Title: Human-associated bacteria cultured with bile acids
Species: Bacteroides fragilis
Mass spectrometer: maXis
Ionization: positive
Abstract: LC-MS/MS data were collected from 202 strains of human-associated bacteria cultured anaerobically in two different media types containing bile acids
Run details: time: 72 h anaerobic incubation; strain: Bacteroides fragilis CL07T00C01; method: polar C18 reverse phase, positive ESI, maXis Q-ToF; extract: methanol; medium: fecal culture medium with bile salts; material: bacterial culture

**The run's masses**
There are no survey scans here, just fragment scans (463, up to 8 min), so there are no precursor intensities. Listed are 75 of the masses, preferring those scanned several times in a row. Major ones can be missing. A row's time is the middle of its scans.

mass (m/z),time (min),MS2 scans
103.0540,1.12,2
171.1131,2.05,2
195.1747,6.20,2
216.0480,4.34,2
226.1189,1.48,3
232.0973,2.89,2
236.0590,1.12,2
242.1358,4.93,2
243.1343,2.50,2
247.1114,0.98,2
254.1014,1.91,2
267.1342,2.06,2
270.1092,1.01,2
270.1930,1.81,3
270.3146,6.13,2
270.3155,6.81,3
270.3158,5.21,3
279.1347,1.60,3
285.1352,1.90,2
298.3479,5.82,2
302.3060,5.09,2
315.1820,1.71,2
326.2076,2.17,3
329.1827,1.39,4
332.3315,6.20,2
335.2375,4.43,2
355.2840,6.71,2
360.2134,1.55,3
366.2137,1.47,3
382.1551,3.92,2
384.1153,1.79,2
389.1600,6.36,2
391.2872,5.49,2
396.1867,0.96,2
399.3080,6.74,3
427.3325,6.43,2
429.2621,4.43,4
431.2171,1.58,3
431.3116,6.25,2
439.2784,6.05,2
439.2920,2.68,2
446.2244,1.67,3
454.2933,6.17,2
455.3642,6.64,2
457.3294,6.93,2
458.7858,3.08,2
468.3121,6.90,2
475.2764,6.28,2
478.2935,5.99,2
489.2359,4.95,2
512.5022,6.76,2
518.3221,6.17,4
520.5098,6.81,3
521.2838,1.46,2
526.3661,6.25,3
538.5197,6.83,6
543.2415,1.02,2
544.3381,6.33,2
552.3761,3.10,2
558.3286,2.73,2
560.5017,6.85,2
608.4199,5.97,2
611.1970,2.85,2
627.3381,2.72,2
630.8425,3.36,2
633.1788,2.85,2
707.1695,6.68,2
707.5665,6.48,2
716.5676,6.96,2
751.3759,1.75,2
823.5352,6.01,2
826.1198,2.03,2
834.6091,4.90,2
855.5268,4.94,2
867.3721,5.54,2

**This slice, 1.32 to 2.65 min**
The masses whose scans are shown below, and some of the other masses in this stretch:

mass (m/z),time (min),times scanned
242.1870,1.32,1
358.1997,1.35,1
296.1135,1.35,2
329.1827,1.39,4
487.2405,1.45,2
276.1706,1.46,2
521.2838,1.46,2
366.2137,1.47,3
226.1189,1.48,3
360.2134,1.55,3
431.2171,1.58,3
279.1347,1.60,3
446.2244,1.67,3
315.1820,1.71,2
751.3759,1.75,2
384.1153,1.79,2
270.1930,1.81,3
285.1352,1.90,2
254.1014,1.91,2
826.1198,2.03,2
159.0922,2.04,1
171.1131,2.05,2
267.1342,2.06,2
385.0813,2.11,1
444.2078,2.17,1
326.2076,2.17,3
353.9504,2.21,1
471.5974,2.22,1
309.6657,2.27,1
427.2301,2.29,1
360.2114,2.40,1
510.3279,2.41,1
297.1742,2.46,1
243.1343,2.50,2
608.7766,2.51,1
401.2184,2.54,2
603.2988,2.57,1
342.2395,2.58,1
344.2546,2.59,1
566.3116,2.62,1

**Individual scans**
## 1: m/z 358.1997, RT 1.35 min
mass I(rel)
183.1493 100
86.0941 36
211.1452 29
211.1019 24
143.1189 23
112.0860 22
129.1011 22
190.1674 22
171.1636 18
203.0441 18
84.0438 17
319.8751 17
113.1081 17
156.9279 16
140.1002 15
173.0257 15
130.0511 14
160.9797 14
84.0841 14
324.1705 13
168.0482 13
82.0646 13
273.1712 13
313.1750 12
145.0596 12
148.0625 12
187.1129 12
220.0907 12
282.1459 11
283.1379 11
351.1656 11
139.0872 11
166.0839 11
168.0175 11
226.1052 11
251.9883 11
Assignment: Ion formula probably C16H28N3O6+. A better scan would help confirm this.

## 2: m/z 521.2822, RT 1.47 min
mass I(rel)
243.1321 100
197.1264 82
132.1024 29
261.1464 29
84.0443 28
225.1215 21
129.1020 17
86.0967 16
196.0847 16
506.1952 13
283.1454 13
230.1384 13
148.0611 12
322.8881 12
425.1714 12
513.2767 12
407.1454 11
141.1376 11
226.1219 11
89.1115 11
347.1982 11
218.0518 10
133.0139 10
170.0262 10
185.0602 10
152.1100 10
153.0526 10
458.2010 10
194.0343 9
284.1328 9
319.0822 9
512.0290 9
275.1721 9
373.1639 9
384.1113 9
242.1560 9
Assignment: Ion formula probably C22H41N4O10+. Another ion of the same compound would help confirm this.

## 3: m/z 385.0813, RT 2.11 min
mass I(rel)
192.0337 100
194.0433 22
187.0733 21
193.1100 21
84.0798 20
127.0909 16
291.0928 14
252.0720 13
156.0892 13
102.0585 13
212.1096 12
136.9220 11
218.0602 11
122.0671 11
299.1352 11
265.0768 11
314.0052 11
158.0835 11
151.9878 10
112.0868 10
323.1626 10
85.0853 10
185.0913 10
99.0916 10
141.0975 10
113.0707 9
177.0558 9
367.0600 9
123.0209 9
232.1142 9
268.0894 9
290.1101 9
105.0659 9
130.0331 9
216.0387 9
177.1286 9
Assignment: By mass alone: 113.0707 C5H9N2O+, 112.0868 C5H10N3+, 105.0659 C3H9N2O2+, 99.0916 C5H11N2+, 84.0798 C5H10N+. No formula scored well. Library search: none.

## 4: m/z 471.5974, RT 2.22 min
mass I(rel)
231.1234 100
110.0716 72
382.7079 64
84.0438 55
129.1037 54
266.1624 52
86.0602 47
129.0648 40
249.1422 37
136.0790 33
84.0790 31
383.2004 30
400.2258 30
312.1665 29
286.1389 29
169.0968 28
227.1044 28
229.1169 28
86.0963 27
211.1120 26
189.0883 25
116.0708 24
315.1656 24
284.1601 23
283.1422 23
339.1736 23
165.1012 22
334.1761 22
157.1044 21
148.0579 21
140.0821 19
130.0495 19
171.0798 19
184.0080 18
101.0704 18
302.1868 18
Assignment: By mass alone: 130.0495 C5H8NO3+, 116.0708 C5H10NO2+, 101.0704 C4H9N2O+, 86.0963 C5H12N+, 86.0602 C4H8NO+, 84.0438 C4H6NO+. No formula scored well. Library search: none.

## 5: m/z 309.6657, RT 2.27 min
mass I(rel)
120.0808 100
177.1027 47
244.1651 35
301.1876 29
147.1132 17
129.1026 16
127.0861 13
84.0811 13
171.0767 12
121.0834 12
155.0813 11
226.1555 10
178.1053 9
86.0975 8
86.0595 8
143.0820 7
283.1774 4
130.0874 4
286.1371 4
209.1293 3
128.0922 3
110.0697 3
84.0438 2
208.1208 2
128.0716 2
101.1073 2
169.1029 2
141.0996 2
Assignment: By mass alone: 86.0595 C4H8NO+, 84.0811 C5H10N+. No formula scored well. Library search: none.

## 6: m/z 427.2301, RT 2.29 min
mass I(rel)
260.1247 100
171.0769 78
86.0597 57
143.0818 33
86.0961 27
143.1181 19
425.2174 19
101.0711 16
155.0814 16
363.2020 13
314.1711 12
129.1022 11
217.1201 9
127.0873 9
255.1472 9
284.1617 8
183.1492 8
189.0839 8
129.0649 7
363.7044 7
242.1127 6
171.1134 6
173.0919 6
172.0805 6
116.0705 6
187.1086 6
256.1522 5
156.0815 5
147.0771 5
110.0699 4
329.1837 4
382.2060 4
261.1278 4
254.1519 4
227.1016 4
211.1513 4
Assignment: By mass alone: 173.0919 C7H13N2O3+, 156.0815 C11H10N+, 143.1181 C7H15N2O+, 129.0649 C5H9N2O2+, 127.0873 C6H11N2O+, 116.0705 C5H10NO2+, 101.0711 C4H9N2O+, 86.0961 C5H12N+, 86.0597 C4H8NO+. No formula scored well. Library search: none.

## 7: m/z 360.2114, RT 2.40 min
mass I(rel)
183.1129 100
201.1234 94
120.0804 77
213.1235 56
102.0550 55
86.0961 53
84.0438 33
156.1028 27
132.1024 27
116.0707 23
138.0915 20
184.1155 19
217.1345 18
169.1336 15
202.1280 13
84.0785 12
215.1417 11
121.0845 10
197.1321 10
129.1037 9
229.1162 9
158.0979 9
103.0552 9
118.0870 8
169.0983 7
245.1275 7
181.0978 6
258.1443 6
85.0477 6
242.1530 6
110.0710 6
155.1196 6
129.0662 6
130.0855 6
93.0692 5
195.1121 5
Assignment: Tentatively Glu-Leu-Val, CC(C)CC(NC(=O)C(N)CCC(=O)O)C(=O)NC(C(=O)O)C(C)C or a related isomer (C16H29N3O6, [M+H]+). Estimated probability 0.51.
Peak assignments:
- 258.1443 = C11H20N3O4+ loss of C5H10O2
- 245.1275 = C14H17N2O2+
- 217.1345 = C13H17N2O+
- 213.1235 = C10H17N2O3+ loss of C6H13NO3
- 201.1234 = C9H17N2O3+ loss of C7H13NO3
- 197.1321 = C15H17+
- 195.1121 = C10H15N2O2+ loss of C6H15NO4
- 183.1129 = C9H15N2O2+ loss of C7H15NO4
- 181.0978 = C9H13N2O2+ loss of C7H17NO4
- 169.1336 = C9H17N2O+ loss of C7H13NO5
- 156.1028 = C8H14NO2+
- 138.0915 = C8H12NO+
- 132.1024 = C6H14NO2+
- 130.0855 = C6H12NO2+
- 129.0662 = C5H9N2O2+
- 120.0804 = C8H10N+
- 118.0870 = C5H12NO2+
- 116.0707 = C5H10NO2+
- 110.0710 = C5H8N3+
- 102.0550 = C4H8NO2+
- 93.0692 = C7H9+
- 86.0961 = C5H12N+
- 84.0438 = C4H6NO+

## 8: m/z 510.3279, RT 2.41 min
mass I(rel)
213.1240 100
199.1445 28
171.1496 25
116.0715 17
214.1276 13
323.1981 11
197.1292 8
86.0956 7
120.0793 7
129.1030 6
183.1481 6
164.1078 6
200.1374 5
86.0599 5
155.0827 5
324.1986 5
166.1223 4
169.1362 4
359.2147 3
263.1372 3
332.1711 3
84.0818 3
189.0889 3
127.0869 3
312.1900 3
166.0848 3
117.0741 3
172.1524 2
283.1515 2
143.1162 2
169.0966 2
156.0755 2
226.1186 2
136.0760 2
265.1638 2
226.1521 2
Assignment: Likely CC(C)C(N)C(=O)NC(C(=O)NC(C(=O)N1CCCC1C(=O)N1CCCC1C(=O)O)C(C)C)C(C)C or a close isomer (C25H43N5O6, [M+H]+). Estimated probability 0.74. Likely class: Polypeptides.
Peak assignments:
- 323.1981 = C17H27N2O4+ loss of C8H17N3O2
- 213.1240 = C10H17N2O3+
- 199.1445 = C10H19N2O2+
- 197.1292 = C10H17N2O2+
- 171.1496 = C9H19N2O+
- 166.1223 = C10H16NO+
- 164.1078 = C10H14NO+
- 129.1030 = C6H13N2O+
- 116.0715 = C5H10NO2+
- 86.0956 = C5H12N+
- 86.0599 = C4H8NO+

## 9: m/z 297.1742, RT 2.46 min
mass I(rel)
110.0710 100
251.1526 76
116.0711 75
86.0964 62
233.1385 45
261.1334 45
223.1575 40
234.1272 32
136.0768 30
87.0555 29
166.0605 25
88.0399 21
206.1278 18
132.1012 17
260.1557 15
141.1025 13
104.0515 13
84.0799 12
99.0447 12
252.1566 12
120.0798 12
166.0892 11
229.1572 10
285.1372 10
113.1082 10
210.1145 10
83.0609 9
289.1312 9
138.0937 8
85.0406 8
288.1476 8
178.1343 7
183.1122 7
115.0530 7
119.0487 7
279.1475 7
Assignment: By mass alone: 141.1025 C7H13N2O+, 120.0798 C8H10N+, 113.1082 C6H13N2+, 110.0710 C5H8N3+, 88.0399 C3H6NO2+, 87.0555 C3H7N2O+, 86.0964 C5H12N+, 84.0799 C5H10N+, 83.0609 C4H7N2+. No formula scored well. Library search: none.

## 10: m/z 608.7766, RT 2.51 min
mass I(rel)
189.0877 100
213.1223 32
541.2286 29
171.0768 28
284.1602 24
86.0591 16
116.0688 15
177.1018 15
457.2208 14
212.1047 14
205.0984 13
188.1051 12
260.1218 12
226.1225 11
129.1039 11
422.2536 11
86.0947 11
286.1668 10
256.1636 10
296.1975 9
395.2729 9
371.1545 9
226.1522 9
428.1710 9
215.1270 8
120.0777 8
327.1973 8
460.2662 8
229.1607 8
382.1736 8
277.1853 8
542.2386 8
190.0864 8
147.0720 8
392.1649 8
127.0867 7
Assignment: By mass alone: 127.0867 C6H11N2O+, 86.0591 C4H8NO+. No formula scored well. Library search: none.

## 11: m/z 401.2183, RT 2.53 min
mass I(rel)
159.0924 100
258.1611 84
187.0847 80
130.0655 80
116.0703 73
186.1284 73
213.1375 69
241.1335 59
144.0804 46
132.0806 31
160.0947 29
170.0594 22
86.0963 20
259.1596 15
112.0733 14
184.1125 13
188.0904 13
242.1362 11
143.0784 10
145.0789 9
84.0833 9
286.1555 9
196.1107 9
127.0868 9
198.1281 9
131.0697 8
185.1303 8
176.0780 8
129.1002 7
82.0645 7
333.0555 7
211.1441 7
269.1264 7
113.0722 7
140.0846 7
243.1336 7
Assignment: Likely CC(C)C(NC(=O)C(N)Cc1c[nH]c2ccccc12)C(=O)N1CCCC1C(=O)O or a close isomer (C21H28N4O4, [M+H]+). Estimated probability 0.73. Likely class: Carboxylic acids and derivatives.
Peak assignments:
- 286.1555 = C16H20N3O2+ loss of C5H9NO2
- 258.1611 = C15H20N3O+ loss of C6H9NO3
- 243.1336 = C11H19N2O4+ loss of C10H10N2
- 241.1335 = C15H17N2O+ loss of C6H12N2O3
- 213.1375 = C14H17N2+ loss of C7H12N2O4
- 211.1441 = C11H19N2O2+ loss of C10H10N2O2
- 198.1281 = C14H16N+
- 186.1284 = C13H16N+
- 184.1125 = C13H14N+
- 170.0594 = C11H8NO+
- 159.0924 = C10H11N2+
- 144.0804 = C10H10N+
- 132.0806 = C9H10N+
- 130.0655 = C9H8N+
- 127.0868 = C6H11N2O+
- 116.0703 = C5H10NO2+
- 86.0963 = C5H12N+
- 82.0645 = C5H8N+

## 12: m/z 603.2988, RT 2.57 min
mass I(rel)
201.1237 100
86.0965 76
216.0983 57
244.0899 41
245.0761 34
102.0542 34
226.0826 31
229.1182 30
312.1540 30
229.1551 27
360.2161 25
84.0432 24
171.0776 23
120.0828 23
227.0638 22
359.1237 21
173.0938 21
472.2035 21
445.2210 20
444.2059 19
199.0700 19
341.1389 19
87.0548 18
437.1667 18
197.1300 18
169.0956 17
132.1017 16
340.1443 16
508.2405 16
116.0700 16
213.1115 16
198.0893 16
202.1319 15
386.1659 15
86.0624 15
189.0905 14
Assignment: Ion formula probably C25H43N6O11+. Estimated probability 0.58.
Peak assignments:
- 508.2405 = C23H34N5O8+
- 472.2035 = C19H30N5O9+ loss of C6H13NO2
- 445.2210 = C23H31N3O6+•
- 437.1667 = C21H27NO9+•
- 340.1443 = C10H22N5O8+
- 245.0761 = C9H13N2O6+
- 229.1551 = C11H21N2O3+
- 226.0826 = C9H12N3O4+
- 216.0983 = C8H14N3O4+
- 213.1115 = C11H17O4+
- 201.1237 = C9H17N2O3+
- 199.0700 = C6H9N5O3+•
- 189.0905 = C12H13O2+
- 173.0938 = C10H11N3+•
- 169.0956 = C6H11N5O+•
- 132.1017 = C6H14NO2+
- 116.0700 = C5H10NO2+
- 102.0542 = C4H8NO2+
- 87.0548 = C3H7N2O+
- 86.0965 = C5H12N+

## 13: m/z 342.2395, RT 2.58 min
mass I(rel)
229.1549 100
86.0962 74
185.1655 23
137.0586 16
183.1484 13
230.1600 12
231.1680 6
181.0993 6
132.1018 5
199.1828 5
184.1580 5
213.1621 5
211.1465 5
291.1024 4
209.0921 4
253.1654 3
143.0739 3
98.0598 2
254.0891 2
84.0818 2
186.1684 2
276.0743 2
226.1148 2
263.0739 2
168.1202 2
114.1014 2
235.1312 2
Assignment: Tentatively diprotin A, CCC(C)C(N)C(=O)N1CCCC1C(=O)NC(C(=O)O)C(C)CC or a related isomer (C17H31N3O4, [M+H]+). Estimated probability 0.58. Likely class: Carboxylic acids and derivatives.
Candidates for C17H31N3O4 [M+H]+, with the chance of each:
- diprotin A, CCC(C)C(N)C(=O)N1CCCC1C(=O)NC(C(=O)O)C(C)CC 15%
- not listed 85%
Peak assignments:
- 229.1549 = C11H21N2O3+ loss of C6H11NO
- 185.1655 = C10H21N2O+ loss of C7H11NO3
- 183.1484 = C10H19N2O+ loss of C7H13NO3
- 137.0586 = C6H7N3O+•
- 132.1018 = C6H14NO2+
- 86.0962 = C5H12N+

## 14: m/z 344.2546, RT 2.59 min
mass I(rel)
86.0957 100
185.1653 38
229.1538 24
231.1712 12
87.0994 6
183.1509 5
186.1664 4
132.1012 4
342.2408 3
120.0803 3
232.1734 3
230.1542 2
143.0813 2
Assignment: Tentatively Leu-Val-Ile, CCC(C)C(NC(=O)C(NC(=O)C(N)CC(C)C)C(C)C)C(=O)O or a related isomer (C17H33N3O4, [M+H]+). Estimated probability 0.51.
Peak assignments:
- 231.1712 = C11H23N2O3+ loss of C6H11NO
- 229.1538 = C11H21N2O3+ loss of C6H13NO
- 185.1653 = C10H21N2O+ loss of C7H13NO3
- 86.0957 = C5H12N+

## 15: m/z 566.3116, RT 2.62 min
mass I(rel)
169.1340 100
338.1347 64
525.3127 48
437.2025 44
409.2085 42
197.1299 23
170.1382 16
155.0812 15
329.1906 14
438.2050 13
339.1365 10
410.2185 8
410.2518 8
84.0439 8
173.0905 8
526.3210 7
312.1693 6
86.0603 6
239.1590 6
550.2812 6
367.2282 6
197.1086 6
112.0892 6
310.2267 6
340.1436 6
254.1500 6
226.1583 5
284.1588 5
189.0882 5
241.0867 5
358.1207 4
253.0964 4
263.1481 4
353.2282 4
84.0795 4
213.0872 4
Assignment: By mass alone: 169.1340 C9H17N2O+, 86.0603 C4H8NO+, 84.0439 C4H6NO+. No formula scored well. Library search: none.

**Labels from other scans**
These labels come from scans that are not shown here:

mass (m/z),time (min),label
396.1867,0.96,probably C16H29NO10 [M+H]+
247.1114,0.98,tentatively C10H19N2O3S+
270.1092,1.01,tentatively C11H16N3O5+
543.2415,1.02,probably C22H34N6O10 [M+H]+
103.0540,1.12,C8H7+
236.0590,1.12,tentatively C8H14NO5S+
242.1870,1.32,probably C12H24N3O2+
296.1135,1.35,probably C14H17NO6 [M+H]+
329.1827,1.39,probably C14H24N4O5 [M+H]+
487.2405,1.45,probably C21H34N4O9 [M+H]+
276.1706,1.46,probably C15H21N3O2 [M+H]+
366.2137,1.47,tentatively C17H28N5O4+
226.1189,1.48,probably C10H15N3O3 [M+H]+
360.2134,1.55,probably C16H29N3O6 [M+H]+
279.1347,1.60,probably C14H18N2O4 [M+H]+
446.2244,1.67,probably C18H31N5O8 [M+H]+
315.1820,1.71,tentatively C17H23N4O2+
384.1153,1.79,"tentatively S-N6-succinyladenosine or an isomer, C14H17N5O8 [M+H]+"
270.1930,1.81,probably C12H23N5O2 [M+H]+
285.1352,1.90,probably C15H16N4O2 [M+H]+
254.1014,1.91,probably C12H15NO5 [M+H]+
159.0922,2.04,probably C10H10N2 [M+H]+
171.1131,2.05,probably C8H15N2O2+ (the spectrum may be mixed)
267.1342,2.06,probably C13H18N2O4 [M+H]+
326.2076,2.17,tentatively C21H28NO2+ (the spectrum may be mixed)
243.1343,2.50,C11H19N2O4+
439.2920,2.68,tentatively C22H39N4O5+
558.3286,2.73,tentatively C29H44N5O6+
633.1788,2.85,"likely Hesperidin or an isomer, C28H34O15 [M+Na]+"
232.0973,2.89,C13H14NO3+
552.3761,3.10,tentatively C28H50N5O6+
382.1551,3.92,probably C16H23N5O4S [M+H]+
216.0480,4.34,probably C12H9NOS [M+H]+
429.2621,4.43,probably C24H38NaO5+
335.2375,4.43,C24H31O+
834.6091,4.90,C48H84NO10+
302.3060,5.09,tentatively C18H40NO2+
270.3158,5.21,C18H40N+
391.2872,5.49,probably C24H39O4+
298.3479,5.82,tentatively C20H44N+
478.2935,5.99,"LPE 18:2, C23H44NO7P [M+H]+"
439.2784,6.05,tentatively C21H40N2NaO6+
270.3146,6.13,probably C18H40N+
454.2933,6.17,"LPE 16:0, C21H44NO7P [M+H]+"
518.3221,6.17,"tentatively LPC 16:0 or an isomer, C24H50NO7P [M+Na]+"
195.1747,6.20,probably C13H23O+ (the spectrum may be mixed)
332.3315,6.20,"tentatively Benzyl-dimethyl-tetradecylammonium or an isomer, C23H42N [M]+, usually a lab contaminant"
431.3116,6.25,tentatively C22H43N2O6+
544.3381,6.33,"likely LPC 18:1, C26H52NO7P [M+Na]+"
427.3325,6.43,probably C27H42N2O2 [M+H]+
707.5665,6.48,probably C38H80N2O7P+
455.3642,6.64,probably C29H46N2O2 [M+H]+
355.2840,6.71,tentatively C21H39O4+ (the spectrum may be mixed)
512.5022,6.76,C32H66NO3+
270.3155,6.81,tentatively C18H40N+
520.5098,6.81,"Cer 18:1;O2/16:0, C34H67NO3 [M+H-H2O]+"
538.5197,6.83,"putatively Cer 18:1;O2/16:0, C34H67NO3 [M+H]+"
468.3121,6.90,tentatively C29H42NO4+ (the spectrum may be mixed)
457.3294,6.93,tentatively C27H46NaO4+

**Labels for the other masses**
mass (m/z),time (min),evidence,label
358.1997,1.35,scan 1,tentatively C16H28N3O6+
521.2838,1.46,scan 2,tentatively C22H41N4O10+
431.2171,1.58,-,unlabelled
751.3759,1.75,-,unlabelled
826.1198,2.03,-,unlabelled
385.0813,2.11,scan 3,unlabelled
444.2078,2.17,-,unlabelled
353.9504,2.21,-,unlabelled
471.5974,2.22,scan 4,unlabelled
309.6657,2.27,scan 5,unlabelled
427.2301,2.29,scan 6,unlabelled
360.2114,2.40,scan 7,"tentatively Glu-Leu-Val or an isomer, C16H29N3O6 [M+H]+"
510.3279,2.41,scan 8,"likely CC(C)C(N)C(=O)NC(C(=O)NC(C(=O)N1CCCC1C(=O)N1CCCC1C(=O)O)C(C)C)C(C)C or an isomer, C25H43N5O6 [M+H]+"
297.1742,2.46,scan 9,unlabelled
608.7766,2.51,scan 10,unlabelled
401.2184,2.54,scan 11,"likely CC(C)C(NC(=O)C(N)Cc1c[nH]c2ccccc12)C(=O)N1CCCC1C(=O)O or an isomer, C21H28N4O4 [M+H]+"
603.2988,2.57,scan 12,tentatively C25H43N6O11+
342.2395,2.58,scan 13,"tentatively diprotin A or an isomer, C17H31N3O4 [M+H]+"
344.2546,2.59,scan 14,"tentatively Leu-Val-Ile or an isomer, C17H33N3O4 [M+H]+"
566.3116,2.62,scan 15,unlabelled
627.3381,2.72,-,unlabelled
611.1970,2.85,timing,probably [M+H]+ of the molecule that gives 633.1788 (likely Hesperidin or an isomer)
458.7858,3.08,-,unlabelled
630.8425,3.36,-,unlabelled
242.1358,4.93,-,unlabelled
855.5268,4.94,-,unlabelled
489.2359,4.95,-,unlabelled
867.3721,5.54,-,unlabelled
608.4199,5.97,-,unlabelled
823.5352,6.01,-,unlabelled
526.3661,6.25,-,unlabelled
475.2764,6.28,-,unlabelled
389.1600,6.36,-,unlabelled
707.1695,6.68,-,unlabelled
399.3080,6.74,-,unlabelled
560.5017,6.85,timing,probably [M+Na]+ of the molecule that gives 538.5197 (putatively Cer 18:1;O2/16:0)
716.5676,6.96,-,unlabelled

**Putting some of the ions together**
- At 2.85 min, 2 masses probably come from one molecule, likely Hesperidin or an isomer (C28H34O15): 633.1788 [M+Na]+ and 611.1970 [M+H]+.
- At 6.83 min, 2 masses probably come from one molecule, putatively Cer 18:1;O2/16:0 (C34H67NO3): 538.5197 [M+H]+ and 560.5017 [M+Na]+.